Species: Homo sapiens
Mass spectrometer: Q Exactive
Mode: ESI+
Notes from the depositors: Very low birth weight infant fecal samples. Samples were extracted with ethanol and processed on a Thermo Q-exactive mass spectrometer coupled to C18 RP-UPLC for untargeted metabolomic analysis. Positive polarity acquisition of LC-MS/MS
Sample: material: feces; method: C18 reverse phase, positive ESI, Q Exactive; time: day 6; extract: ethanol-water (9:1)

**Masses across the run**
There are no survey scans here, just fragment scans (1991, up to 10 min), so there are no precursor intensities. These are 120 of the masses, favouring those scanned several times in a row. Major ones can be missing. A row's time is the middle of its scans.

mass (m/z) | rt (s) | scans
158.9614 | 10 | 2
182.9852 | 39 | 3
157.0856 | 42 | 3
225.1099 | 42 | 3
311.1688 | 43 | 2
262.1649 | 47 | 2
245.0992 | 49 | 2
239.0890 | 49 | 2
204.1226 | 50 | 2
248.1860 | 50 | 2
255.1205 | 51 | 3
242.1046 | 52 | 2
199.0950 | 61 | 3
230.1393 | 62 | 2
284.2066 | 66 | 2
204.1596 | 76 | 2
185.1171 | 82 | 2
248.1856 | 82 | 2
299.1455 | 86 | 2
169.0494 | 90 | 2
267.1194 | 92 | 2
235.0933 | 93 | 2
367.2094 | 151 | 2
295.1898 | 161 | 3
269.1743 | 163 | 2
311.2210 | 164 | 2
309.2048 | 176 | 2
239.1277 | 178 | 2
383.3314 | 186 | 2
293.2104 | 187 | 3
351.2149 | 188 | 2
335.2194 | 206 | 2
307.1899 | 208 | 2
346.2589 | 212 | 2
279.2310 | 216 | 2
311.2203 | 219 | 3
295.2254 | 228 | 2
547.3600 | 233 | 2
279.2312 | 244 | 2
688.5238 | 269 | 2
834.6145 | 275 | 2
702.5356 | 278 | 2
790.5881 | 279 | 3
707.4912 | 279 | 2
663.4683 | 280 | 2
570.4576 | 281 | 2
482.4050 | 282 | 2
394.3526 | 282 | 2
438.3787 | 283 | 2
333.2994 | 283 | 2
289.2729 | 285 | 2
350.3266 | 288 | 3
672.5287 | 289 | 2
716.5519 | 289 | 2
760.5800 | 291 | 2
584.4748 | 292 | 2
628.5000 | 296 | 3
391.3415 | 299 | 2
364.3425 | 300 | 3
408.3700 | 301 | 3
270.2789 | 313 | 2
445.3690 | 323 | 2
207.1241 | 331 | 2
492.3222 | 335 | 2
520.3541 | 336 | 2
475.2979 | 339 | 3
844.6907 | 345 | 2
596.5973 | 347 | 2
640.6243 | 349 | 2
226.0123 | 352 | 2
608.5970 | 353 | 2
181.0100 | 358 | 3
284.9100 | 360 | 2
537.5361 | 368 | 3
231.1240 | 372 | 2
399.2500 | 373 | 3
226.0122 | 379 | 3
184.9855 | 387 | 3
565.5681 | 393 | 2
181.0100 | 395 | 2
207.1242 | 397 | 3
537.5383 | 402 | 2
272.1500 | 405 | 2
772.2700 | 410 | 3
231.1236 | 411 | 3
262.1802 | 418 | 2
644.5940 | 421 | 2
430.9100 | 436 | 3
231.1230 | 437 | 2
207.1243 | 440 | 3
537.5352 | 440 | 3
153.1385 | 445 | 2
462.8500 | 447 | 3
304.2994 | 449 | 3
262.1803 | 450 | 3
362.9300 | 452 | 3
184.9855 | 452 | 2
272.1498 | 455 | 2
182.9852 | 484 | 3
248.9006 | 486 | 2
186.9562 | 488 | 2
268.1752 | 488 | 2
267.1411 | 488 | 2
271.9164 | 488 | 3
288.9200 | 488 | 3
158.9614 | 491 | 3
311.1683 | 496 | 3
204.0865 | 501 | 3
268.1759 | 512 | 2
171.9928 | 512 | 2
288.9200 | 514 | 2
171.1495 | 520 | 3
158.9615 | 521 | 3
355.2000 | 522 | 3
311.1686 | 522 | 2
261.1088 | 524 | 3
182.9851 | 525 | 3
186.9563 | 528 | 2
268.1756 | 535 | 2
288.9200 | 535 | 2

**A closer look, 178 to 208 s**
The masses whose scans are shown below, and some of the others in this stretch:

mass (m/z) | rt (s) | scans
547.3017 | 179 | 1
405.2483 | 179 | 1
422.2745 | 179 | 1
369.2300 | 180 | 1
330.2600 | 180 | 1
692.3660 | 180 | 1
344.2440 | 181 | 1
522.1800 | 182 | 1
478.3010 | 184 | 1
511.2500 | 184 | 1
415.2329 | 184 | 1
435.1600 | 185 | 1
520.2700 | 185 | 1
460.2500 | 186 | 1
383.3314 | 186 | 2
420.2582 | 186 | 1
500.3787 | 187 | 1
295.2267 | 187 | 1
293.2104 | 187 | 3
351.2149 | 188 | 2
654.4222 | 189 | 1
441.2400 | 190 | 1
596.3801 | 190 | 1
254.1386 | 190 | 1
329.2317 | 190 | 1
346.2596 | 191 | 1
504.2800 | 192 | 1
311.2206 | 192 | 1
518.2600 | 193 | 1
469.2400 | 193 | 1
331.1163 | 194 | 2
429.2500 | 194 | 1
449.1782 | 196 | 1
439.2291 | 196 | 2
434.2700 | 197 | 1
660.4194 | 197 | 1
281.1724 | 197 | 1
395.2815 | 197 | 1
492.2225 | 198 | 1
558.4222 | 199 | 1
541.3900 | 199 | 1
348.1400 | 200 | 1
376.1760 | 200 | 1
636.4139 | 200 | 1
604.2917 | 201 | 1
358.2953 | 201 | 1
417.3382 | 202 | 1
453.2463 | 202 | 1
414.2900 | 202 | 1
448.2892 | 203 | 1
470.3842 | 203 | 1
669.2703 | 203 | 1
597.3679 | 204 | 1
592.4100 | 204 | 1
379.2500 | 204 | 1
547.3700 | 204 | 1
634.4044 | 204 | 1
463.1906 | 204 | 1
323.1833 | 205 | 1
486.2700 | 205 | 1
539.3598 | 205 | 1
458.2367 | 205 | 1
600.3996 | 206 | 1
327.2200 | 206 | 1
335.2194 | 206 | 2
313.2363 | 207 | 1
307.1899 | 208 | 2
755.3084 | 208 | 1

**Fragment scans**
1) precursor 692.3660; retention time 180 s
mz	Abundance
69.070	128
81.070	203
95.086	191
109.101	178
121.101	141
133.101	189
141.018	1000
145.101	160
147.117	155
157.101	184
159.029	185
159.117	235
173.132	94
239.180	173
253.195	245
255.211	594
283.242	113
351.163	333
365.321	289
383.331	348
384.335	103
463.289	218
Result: By mass alone: 173.132 C13H17+, 159.117 C12H15+, 157.101 C12H13+, 147.117 C11H15+, 145.101 C11H13+, 133.101 C10H13+, 121.101 C9H13+, 109.101 C8H13+, 95.086 C7H11+, 81.070 C6H9+, 69.070 C5H9+. Tentative formulas, best first: C36H54NO12+ 0.09. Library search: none.

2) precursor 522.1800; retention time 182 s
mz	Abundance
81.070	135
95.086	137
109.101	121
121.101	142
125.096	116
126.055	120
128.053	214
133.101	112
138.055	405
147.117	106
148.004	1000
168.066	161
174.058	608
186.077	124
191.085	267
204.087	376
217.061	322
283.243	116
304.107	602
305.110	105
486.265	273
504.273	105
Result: C26H28N5O5S+; most likely C26H27N5O5S as [M+H]+. No structure assigned. This scan alone may not settle the call.
Assigned peaks:
m/z 174.058 C7H12NO2S+
m/z 168.066 C8H10NO3+
m/z 147.117 C11H15+
m/z 138.055 C7H8NO2+
m/z 133.101 C10H13+
m/z 128.053 C6H10NS+
m/z 126.055 C6H8NO2+
m/z 125.096 C8H13O+
m/z 121.101 C9H13+
m/z 109.101 C8H13+
m/z 95.086 C7H11+
m/z 81.070 C6H9+

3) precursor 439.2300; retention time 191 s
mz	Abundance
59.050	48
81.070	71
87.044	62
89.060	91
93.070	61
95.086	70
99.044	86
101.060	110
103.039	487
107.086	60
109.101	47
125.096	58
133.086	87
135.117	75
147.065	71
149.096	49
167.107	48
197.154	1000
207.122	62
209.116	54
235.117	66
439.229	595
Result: C21H36NaO8+; most likely C21H36O8 as [M+Na]+. No structure assigned. This scan alone may not settle the call.
Assigned peaks:
m/z 439.229 C21H36NaO8+ precursor
m/z 235.117 C10H19O6+
m/z 209.116 C10H18NaO3+
m/z 207.122 C9H19O5+
m/z 197.154 C12H21O2+
m/z 167.107 C10H15O2+
m/z 149.096 C10H13O+
m/z 147.065 C6H11O4+
m/z 135.117 C10H15+
m/z 133.086 C6H13O3+
m/z 125.096 C8H13O+
m/z 109.101 C8H13+
m/z 107.086 C8H11+
m/z 103.039 C4H7O3+
m/z 101.060 C5H9O2+
m/z 99.044 C5H7O2+
m/z 95.086 C7H11+
m/z 93.070 C7H9+
m/z 89.060 C4H9O2+
m/z 87.044 C4H7O2+
m/z 81.070 C6H9+
m/z 59.050 C3H7O+

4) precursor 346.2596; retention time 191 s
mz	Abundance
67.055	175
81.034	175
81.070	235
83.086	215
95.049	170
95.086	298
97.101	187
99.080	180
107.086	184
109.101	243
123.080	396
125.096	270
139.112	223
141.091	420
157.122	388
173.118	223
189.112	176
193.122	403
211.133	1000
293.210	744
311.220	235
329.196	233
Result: C18H36NO5+; most likely C18H32O5 as [M+NH4]+. No structure assigned.
Assigned peaks:
m/z 311.220 C18H31O4+ (loss of H2O + NH3)
m/z 293.210 C18H29O3+ (loss of 2 H2O + NH3)
m/z 189.112 C9H17O4+
m/z 173.118 C9H17O3+
m/z 157.122 C9H17O2+
m/z 141.091 C8H13O2+
m/z 139.112 C9H15O+
m/z 125.096 C8H13O+
m/z 123.080 C8H11O+
m/z 109.101 C8H13+
m/z 107.086 C8H11+
m/z 99.080 C6H11O+
m/z 97.101 C7H13+
m/z 95.086 C7H11+
m/z 95.049 C6H7O+
m/z 83.086 C6H11+
m/z 81.070 C6H9+
m/z 81.034 C5H5O+
m/z 67.055 C5H7+

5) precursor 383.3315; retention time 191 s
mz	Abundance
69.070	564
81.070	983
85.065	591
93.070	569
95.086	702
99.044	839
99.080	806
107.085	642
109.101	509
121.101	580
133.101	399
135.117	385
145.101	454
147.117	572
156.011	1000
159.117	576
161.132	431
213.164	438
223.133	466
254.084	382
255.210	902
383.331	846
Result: Best ion formula, uncertain: C27H43O+. Likely class: Steroids and steroid derivatives.
Assigned peaks:
m/z 383.331 C27H43O+ precursor
m/z 255.210 C19H27+
m/z 213.164 C16H21+
m/z 161.132 C12H17+
m/z 159.117 C12H15+
m/z 147.117 C11H15+
m/z 145.101 C11H13+
m/z 135.117 C10H15+
m/z 133.101 C10H13+
m/z 121.101 C9H13+
m/z 109.101 C8H13+
m/z 107.085 C8H11+
m/z 99.080 C6H11O+
m/z 95.086 C7H11+
m/z 93.070 C7H9+
m/z 85.065 C5H9O+
m/z 81.070 C6H9+
m/z 69.070 C5H9+

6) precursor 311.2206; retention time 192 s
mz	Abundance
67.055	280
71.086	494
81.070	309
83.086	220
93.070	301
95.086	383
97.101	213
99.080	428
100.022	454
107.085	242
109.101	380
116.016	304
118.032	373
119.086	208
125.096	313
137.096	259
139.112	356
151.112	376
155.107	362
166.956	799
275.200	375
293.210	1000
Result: Elutes with scan 4, and together they fit one molecule, C18H32O5, as [M+NH4]+ there and [M+H-H2O]+ here. That would make the ion C18H31O4+.
Assigned peaks:
m/z 293.210 C18H29O3+ (loss of H2O)
m/z 275.200 C18H27O2+ (loss of 2 H2O)
m/z 155.107 C9H15O2+
m/z 151.112 C10H15O+
m/z 139.112 C9H15O+
m/z 137.096 C9H13O+
m/z 125.096 C8H13O+
m/z 119.086 C9H11+
m/z 109.101 C8H13+
m/z 107.085 C8H11+
m/z 99.080 C6H11O+
m/z 97.101 C7H13+
m/z 95.086 C7H11+
m/z 93.070 C7H9+
m/z 83.086 C6H11+
m/z 81.070 C6H9+
m/z 71.086 C5H11+
m/z 67.055 C5H7+

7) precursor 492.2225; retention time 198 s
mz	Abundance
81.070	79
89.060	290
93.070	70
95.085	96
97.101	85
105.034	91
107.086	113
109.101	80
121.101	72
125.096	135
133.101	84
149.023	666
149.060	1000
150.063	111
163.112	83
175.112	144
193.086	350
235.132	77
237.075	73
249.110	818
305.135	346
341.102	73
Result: C25H34NO9+; most likely C25H30O9 as [M+NH4]+. No structure assigned. This scan alone may not settle the call.
Assigned peaks:
m/z 237.075 C12H13O5+
m/z 235.132 C14H19O3+
m/z 193.086 C11H13O3+
m/z 175.112 C12H15O+
m/z 163.112 C11H15O+
m/z 149.060 C9H9O2+
m/z 149.023 C8H5O3+
m/z 133.101 C10H13+
m/z 125.096 C8H13O+
m/z 121.101 C9H13+
m/z 109.101 C8H13+
m/z 107.086 C8H11+
m/z 105.034 C7H5O+
m/z 97.101 C7H13+
m/z 95.085 C7H11+
m/z 93.070 C7H9+
m/z 89.060 C4H9O2+
m/z 81.070 C6H9+

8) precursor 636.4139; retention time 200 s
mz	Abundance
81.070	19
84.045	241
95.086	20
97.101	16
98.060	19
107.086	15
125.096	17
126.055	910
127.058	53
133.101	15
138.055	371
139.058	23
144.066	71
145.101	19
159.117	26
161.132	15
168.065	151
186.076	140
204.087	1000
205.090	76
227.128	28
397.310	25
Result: By mass alone: 144.066 C6H10NO3+, 84.045 C4H6NO+. Possible markers: 84.045 (glutamate or glutamine fragment). No formula scored well. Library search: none.

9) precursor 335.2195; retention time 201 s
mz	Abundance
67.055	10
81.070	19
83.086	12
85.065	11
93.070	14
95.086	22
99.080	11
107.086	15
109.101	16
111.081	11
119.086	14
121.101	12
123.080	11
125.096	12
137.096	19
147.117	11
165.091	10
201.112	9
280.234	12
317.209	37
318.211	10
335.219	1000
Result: Best ion formula, uncertain: C18H32NaO4+.
Assigned peaks:
m/z 335.219 C18H32NaO4+ precursor
m/z 317.209 C18H30NaO3+ (loss of H2O)
m/z 201.112 C10H17O4+
m/z 165.091 C10H13O2+
m/z 147.117 C11H15+
m/z 137.096 C9H13O+
m/z 125.096 C8H13O+
m/z 123.080 C8H11O+
m/z 121.101 C9H13+
m/z 119.086 C9H11+
m/z 111.081 C7H11O+
m/z 109.101 C8H13+
m/z 107.086 C8H11+
m/z 99.080 C6H11O+
m/z 95.086 C7H11+
m/z 93.070 C7H9+
m/z 85.065 C5H9O+
m/z 83.086 C6H11+
m/z 81.070 C6H9+
m/z 67.055 C5H7+

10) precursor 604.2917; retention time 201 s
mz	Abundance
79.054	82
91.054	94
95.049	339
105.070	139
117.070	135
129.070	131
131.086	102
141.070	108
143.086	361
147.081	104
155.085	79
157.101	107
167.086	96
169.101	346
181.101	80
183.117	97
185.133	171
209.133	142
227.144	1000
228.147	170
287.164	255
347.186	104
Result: C28H46NO13+; most likely C28H42O13 as [M+NH4]+. No structure assigned. This scan alone may not settle the call.
Assigned peaks:
m/z 347.186 C20H27O5+
m/z 287.164 C18H23O3+
m/z 227.144 C16H19O+
m/z 209.133 C16H17+
m/z 185.133 C14H17+
m/z 183.117 C14H15+
m/z 181.101 C14H13+
m/z 169.101 C13H13+
m/z 167.086 C13H11+
m/z 157.101 C12H13+
m/z 155.085 C12H11+
m/z 147.081 C10H11O+
m/z 143.086 C11H11+
m/z 141.070 C11H9+
m/z 131.086 C10H11+
m/z 129.070 C10H9+
m/z 117.070 C9H9+
m/z 105.070 C8H9+
m/z 95.049 C6H7O+
m/z 91.054 C7H7+
m/z 79.054 C6H7+

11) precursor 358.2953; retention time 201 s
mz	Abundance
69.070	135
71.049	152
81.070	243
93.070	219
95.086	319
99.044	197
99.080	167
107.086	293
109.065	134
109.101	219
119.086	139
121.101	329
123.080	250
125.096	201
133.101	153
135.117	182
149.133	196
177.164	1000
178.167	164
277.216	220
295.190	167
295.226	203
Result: C20H40NO4+; most likely C20H36O4 as [M+NH4]+. No structure assigned.
Assigned peaks:
m/z 295.226 C18H31O3+
m/z 277.216 C18H29O2+
m/z 177.164 C13H21+
m/z 149.133 C11H17+
m/z 135.117 C10H15+
m/z 133.101 C10H13+
m/z 125.096 C8H13O+
m/z 123.080 C8H11O+
m/z 121.101 C9H13+
m/z 119.086 C9H11+
m/z 109.101 C8H13+
m/z 109.065 C7H9O+
m/z 107.086 C8H11+
m/z 99.080 C6H11O+
m/z 99.044 C5H7O2+
m/z 95.086 C7H11+
m/z 93.070 C7H9+
m/z 81.070 C6H9+
m/z 71.049 C4H7O+
m/z 69.070 C5H9+

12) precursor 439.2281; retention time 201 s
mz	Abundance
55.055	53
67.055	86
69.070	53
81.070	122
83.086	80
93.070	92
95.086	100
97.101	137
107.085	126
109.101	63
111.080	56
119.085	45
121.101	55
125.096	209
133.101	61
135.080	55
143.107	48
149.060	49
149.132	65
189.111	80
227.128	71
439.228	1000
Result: C21H36NaO8+; most likely C21H36O8 as [M+Na]+. No structure assigned. This scan alone may not settle the call.
Assigned peaks:
m/z 439.228 C21H36NaO8+ precursor
m/z 227.128 C12H19O4+
m/z 189.111 C9H17O4+
m/z 149.132 C11H17+
m/z 149.060 C9H9O2+
m/z 143.107 C8H15O2+
m/z 135.080 C9H11O+
m/z 133.101 C10H13+
m/z 125.096 C8H13O+
m/z 121.101 C9H13+
m/z 119.085 C9H11+
m/z 111.080 C7H11O+
m/z 109.101 C8H13+
m/z 107.085 C8H11+
m/z 97.101 C7H13+
m/z 95.086 C7H11+
m/z 93.070 C7H9+
m/z 83.086 C6H11+
m/z 81.070 C6H9+
m/z 69.070 C5H9+
m/z 67.055 C5H7+
m/z 55.055 C4H7+

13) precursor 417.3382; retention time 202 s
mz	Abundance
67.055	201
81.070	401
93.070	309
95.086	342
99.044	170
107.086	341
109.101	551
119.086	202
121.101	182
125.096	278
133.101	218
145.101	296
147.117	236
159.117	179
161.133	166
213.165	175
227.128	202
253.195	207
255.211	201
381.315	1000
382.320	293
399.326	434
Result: Level 3: related to the [M+H-H2O]+ ion of Deoxycholic acid, CC(CCC(=O)O)C1CCC2C3CCC4CC(O)CCC4(C)C3CC(O)C12C, with +C3H6 (+42.0470 Da). 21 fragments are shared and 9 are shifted. Ion formula C27H45O3+. The formula is firmer than the structure.
Assigned peaks:
m/z 399.326 C27H43O2+ (loss of H2O)
m/z 381.315 C27H41O+ (loss of 2 H2O)
m/z 213.165 C16H21+
m/z 161.133 C12H17+
m/z 159.117 C12H15+
m/z 147.117 C11H15+
m/z 145.101 C11H13+
m/z 133.101 C10H13+
m/z 121.101 C9H13+
m/z 119.086 C9H11+
m/z 109.101 C8H13+
m/z 107.086 C8H11+
m/z 95.086 C7H11+
m/z 93.070 C7H9+
m/z 81.070 C6H9+
m/z 67.055 C5H7+

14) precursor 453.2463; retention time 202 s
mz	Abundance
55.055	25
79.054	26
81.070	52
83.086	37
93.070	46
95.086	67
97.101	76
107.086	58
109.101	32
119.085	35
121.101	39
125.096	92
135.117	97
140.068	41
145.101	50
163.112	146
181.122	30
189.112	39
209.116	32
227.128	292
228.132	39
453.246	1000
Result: Best ion formula, uncertain: C24H37O8+. This ion alone may not settle the call.
Assigned peaks:
m/z 453.246 C24H37O8+ precursor
m/z 227.128 C12H19O4+
m/z 189.112 C9H17O4+
m/z 181.122 C11H17O2+
m/z 163.112 C11H15O+
m/z 145.101 C11H13+
m/z 135.117 C10H15+
m/z 125.096 C8H13O+
m/z 121.101 C9H13+
m/z 119.085 C9H11+
m/z 109.101 C8H13+
m/z 107.086 C8H11+
m/z 97.101 C7H13+
m/z 95.086 C7H11+
m/z 93.070 C7H9+
m/z 83.086 C6H11+
m/z 81.070 C6H9+
m/z 79.054 C6H7+
m/z 55.055 C4H7+

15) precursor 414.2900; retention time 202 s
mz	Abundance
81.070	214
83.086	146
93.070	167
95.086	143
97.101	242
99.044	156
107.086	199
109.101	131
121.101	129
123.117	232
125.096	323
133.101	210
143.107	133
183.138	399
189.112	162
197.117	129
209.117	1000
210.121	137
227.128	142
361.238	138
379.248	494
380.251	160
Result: By mass alone: 133.101 C10H13+, 123.117 C9H15+, 121.101 C9H13+, 109.101 C8H13+, 107.086 C8H11+, 97.101 C7H13+, 95.086 C7H11+, 93.070 C7H9+, 83.086 C6H11+, 81.070 C6H9+. No formula scored well. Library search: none.

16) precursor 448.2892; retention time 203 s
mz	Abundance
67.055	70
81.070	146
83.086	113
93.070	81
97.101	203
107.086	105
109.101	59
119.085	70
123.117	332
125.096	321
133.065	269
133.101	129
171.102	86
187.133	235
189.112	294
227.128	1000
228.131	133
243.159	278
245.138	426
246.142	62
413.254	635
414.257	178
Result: Best ion formula, uncertain: C22H42NO8+.
Assigned peaks:
m/z 413.254 C22H37O7+ (loss of H2O + NH3)
m/z 245.138 C12H21O5+
m/z 243.159 C13H23O4+
m/z 227.128 C12H19O4+
m/z 189.112 C9H17O4+
m/z 187.133 C10H19O3+
m/z 171.102 C9H15O3+
m/z 133.101 C10H13+
m/z 133.065 C9H9O+
m/z 125.096 C8H13O+
m/z 123.117 C9H15+
m/z 119.085 C9H11+
m/z 109.101 C8H13+
m/z 107.086 C8H11+
m/z 97.101 C7H13+
m/z 93.070 C7H9+
m/z 83.086 C6H11+
m/z 81.070 C6H9+
m/z 67.055 C5H7+

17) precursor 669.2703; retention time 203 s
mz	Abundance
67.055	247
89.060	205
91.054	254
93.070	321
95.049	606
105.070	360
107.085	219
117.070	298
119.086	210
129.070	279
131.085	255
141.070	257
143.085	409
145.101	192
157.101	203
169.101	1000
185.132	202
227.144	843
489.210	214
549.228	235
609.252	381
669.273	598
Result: C30H46NaO15+; most likely C30H46O15 as [M+Na]+. No structure assigned. This ion alone may not settle the call.
Assigned peaks:
m/z 669.273 C30H46NaO15+ precursor
m/z 609.252 C28H42NaO13+ (loss of C2H4O2)
m/z 549.228 C26H38NaO11+
m/z 489.210 C24H34NaO9+
m/z 227.144 C16H19O+
m/z 185.132 C14H17+
m/z 169.101 C13H13+
m/z 157.101 C12H13+
m/z 145.101 C11H13+
m/z 143.085 C11H11+
m/z 141.070 C11H9+
m/z 131.085 C10H11+
m/z 129.070 C10H9+
m/z 119.086 C9H11+
m/z 117.070 C9H9+
m/z 107.085 C8H11+
m/z 105.070 C8H9+
m/z 95.049 C6H7O+
m/z 93.070 C7H9+
m/z 91.054 C7H7+
m/z 89.060 C4H9O2+
m/z 67.055 C5H7+

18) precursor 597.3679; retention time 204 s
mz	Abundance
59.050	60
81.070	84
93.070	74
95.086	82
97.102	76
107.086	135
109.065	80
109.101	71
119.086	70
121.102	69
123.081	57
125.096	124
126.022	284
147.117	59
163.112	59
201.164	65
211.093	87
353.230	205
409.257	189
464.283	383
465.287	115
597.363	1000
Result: By mass alone: 147.117 C11H15+, 123.081 C8H11O+, 121.102 C9H13+, 119.086 C9H11+, 109.101 C8H13+, 107.086 C8H11+, 97.102 C7H13+, 95.086 C7H11+, 93.070 C7H9+, 81.070 C6H9+, 59.050 C3H7O+. No formula scored well. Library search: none.

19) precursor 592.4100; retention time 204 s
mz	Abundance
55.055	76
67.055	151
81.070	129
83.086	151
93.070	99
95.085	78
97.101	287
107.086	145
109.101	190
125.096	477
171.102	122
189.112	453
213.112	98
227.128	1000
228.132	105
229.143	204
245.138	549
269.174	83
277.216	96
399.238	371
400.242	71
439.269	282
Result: By mass alone: 109.101 C8H13+, 107.086 C8H11+, 97.101 C7H13+, 95.085 C7H11+, 93.070 C7H9+, 83.086 C6H11+, 81.070 C6H9+, 67.055 C5H7+, 55.055 C4H7+. Tentative formulas, best first: C36H54N3O4+ 0.09. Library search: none.

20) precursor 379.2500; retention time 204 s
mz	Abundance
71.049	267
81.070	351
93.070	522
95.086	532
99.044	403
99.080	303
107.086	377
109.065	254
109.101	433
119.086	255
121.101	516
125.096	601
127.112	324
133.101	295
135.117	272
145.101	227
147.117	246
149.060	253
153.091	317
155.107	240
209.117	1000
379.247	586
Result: C22H35O5+; most likely C22H34O5 as [M+H]+. No structure assigned.
Assigned peaks:
m/z 379.247 C22H35O5+ precursor
m/z 209.117 C12H17O3+
m/z 155.107 C9H15O2+
m/z 153.091 C9H13O2+
m/z 149.060 C9H9O2+
m/z 147.117 C11H15+
m/z 145.101 C11H13+
m/z 135.117 C10H15+
m/z 133.101 C10H13+
m/z 127.112 C8H15O+
m/z 125.096 C8H13O+
m/z 121.101 C9H13+
m/z 119.086 C9H11+
m/z 109.101 C8H13+
m/z 109.065 C7H9O+
m/z 107.086 C8H11+
m/z 99.080 C6H11O+
m/z 99.044 C5H7O2+
m/z 95.086 C7H11+
m/z 93.070 C7H9+
m/z 81.070 C6H9+
m/z 71.049 C4H7O+

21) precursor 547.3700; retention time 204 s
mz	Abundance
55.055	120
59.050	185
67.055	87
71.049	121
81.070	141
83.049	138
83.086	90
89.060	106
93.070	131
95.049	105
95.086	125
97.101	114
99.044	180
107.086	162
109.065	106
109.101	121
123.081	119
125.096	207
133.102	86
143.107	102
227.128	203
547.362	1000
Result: By mass alone: 143.107 C8H15O2+, 133.102 C10H13+, 109.101 C8H13+, 107.086 C8H11+, 97.101 C7H13+, 95.086 C7H11+, 93.070 C7H9+, 89.060 C4H9O2+, 83.086 C6H11+, 81.070 C6H9+, 71.049 C4H7O+, 67.055 C5H7+, 59.050 C3H7O+, 55.055 C4H7+. Possible markers: 89.060 (polyethylene glycol unit). No formula scored well. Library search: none.

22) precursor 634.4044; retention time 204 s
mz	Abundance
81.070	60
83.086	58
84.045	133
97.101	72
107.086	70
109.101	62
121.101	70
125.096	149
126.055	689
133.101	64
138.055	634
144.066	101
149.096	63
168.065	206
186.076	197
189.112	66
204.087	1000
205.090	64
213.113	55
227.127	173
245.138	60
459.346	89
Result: By mass alone: 144.066 C6H10NO3+, 133.101 C10H13+, 121.101 C9H13+, 109.101 C8H13+, 107.086 C8H11+, 97.101 C7H13+, 84.045 C4H6NO+, 83.086 C6H11+, 81.070 C6H9+. Tentative formulas, best first: C32H61NO9P+ 0.10. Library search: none.

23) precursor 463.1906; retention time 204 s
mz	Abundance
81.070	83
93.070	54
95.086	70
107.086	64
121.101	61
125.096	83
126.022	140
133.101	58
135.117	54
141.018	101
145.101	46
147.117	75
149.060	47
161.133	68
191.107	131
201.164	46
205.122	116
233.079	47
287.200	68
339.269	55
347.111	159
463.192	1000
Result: Best ion formula, uncertain: C22H32NaO9+. This scan alone may not settle the call.
Assigned peaks:
m/z 463.192 C22H32NaO9+ precursor
m/z 347.111 C16H20NaO7+
m/z 287.200 C19H27O2+
m/z 233.079 C11H14NaO4+
m/z 205.122 C13H17O2+
m/z 201.164 C15H21+
m/z 191.107 C12H15O2+
m/z 161.133 C12H17+
m/z 149.060 C9H9O2+
m/z 147.117 C11H15+
m/z 145.101 C11H13+
m/z 141.018 C6H5O4+
m/z 135.117 C10H15+
m/z 133.101 C10H13+
m/z 125.096 C8H13O+
m/z 121.101 C9H13+
m/z 107.086 C8H11+
m/z 95.086 C7H11+
m/z 93.070 C7H9+
m/z 81.070 C6H9+

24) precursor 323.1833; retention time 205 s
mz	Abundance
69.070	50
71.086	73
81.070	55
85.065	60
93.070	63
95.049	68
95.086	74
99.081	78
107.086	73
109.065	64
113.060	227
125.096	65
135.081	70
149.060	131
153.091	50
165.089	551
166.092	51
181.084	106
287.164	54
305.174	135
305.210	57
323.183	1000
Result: Precursor loses H2O to 305.174. By mass alone: 107.086 C8H11+, 95.086 C7H11+, 93.070 C7H9+, 81.070 C6H9+, 71.086 C5H11+, 69.070 C5H9+. Tentative formulas, best first: C16H28NaO5+ 0.23. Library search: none.

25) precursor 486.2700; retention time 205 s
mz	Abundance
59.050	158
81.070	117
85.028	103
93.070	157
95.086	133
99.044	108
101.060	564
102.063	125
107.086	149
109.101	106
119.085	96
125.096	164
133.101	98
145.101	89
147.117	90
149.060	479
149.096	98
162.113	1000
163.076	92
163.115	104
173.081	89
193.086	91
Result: By mass alone: 147.117 C11H15+, 145.101 C11H13+, 133.101 C10H13+, 125.096 C8H13O+, 119.085 C9H11+, 109.101 C8H13+, 107.086 C8H11+, 95.086 C7H11+, 93.070 C7H9+, 85.028 C4H5O2+, 81.070 C6H9+, 59.050 C3H7O+. Tentative formulas, best first: C24H40NO9+ 0.43. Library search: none.

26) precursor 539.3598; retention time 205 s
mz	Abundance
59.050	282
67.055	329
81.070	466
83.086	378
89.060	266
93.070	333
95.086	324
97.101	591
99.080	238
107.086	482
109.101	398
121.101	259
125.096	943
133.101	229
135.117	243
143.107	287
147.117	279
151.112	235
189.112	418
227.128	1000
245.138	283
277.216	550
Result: Best ion formula, uncertain: C30H51O8+.
Assigned peaks:
m/z 277.216 C18H29O2+
m/z 245.138 C12H21O5+
m/z 227.128 C12H19O4+
m/z 189.112 C9H17O4+
m/z 151.112 C10H15O+
m/z 147.117 C11H15+
m/z 143.107 C8H15O2+
m/z 135.117 C10H15+
m/z 133.101 C10H13+
m/z 125.096 C8H13O+
m/z 121.101 C9H13+
m/z 109.101 C8H13+
m/z 107.086 C8H11+
m/z 99.080 C6H11O+
m/z 97.101 C7H13+
m/z 95.086 C7H11+
m/z 93.070 C7H9+
m/z 83.086 C6H11+
m/z 81.070 C6H9+
m/z 67.055 C5H7+
m/z 59.050 C3H7O+

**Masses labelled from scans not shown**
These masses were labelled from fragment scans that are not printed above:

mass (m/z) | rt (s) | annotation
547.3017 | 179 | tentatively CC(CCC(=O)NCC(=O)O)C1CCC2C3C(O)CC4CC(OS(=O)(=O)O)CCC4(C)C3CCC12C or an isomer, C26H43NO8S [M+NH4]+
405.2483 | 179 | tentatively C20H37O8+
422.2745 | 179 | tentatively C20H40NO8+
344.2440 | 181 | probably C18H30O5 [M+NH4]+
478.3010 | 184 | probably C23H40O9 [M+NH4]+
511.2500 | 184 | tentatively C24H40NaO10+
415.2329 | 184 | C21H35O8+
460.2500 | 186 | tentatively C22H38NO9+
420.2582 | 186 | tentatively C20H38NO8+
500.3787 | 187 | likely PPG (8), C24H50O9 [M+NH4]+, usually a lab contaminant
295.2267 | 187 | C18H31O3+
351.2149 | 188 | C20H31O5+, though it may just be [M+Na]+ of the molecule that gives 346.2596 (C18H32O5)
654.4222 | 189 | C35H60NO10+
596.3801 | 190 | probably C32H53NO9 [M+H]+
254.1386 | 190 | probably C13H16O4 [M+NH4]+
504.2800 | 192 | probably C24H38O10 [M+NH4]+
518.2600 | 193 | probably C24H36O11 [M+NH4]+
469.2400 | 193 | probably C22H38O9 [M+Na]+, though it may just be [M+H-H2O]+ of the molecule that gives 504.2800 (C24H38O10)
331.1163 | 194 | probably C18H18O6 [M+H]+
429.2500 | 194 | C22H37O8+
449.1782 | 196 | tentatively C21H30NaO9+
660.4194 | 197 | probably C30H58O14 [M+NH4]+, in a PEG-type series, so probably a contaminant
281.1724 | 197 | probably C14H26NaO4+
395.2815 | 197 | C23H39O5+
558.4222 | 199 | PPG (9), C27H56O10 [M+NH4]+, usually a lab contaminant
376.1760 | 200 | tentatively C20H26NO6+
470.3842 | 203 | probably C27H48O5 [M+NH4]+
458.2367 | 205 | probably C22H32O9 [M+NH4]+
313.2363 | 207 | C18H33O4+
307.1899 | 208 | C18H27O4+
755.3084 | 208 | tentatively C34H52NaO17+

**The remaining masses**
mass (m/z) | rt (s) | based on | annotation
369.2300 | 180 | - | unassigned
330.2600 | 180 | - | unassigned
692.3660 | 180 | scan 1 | unassigned
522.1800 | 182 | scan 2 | probably C26H27N5O5S [M+H]+
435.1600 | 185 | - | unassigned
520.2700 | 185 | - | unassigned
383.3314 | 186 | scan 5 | tentatively C27H43O+
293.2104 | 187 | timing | probably [M+H-2H2O]+ of the molecule that gives 346.2596 (C18H32O5)
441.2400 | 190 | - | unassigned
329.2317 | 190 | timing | probably [M+H]+ of the molecule that gives 346.2596 (C18H32O5)
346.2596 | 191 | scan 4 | probably C18H32O5 [M+NH4]+
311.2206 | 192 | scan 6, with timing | probably [M+H-H2O]+ of the molecule that gives 346.2596 (C18H32O5)
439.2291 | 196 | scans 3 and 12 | probably C21H36O8 [M+Na]+
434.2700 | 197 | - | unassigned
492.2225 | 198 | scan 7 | probably C25H30O9 [M+NH4]+
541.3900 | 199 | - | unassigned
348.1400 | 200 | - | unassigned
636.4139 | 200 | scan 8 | unassigned
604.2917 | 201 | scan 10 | probably C28H42O13 [M+NH4]+
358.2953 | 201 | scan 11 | probably C20H36O4 [M+NH4]+
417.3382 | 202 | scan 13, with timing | probably [M+H-2H2O]+ of the molecule that gives 470.3842 (C27H48O5)
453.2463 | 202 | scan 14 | tentatively C24H37O8+
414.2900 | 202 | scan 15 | unassigned
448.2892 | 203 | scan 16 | tentatively C22H42NO8+
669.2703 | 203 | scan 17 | probably C30H46O15 [M+Na]+
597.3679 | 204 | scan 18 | unassigned
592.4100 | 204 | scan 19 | unassigned
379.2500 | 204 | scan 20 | probably C22H34O5 [M+H]+
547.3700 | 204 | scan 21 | unassigned
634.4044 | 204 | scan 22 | unassigned
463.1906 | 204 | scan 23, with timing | probably [M+Na]+ of the molecule that gives 458.2367 (C22H32O9)
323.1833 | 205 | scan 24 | unassigned
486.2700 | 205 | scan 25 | unassigned
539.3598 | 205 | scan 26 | tentatively C30H51O8+
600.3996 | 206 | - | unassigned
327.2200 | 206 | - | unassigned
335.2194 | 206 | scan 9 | tentatively C18H32NaO4+

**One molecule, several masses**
- At 191 s, 4 masses probably come from one molecule, C18H32O5: 346.2596 [M+NH4]+, 329.2317 [M+H]+, 311.2206 [M+H-H2O]+ and 293.2104 [M+H-2H2O]+.
- At 203 s, 2 masses probably come from one molecule, C27H48O5: 470.3842 [M+NH4]+ and 417.3382 [M+H-2H2O]+.
- At 205 s, 2 masses probably come from one molecule, C22H32O9: 458.2367 [M+NH4]+ and 463.1906 [M+Na]+.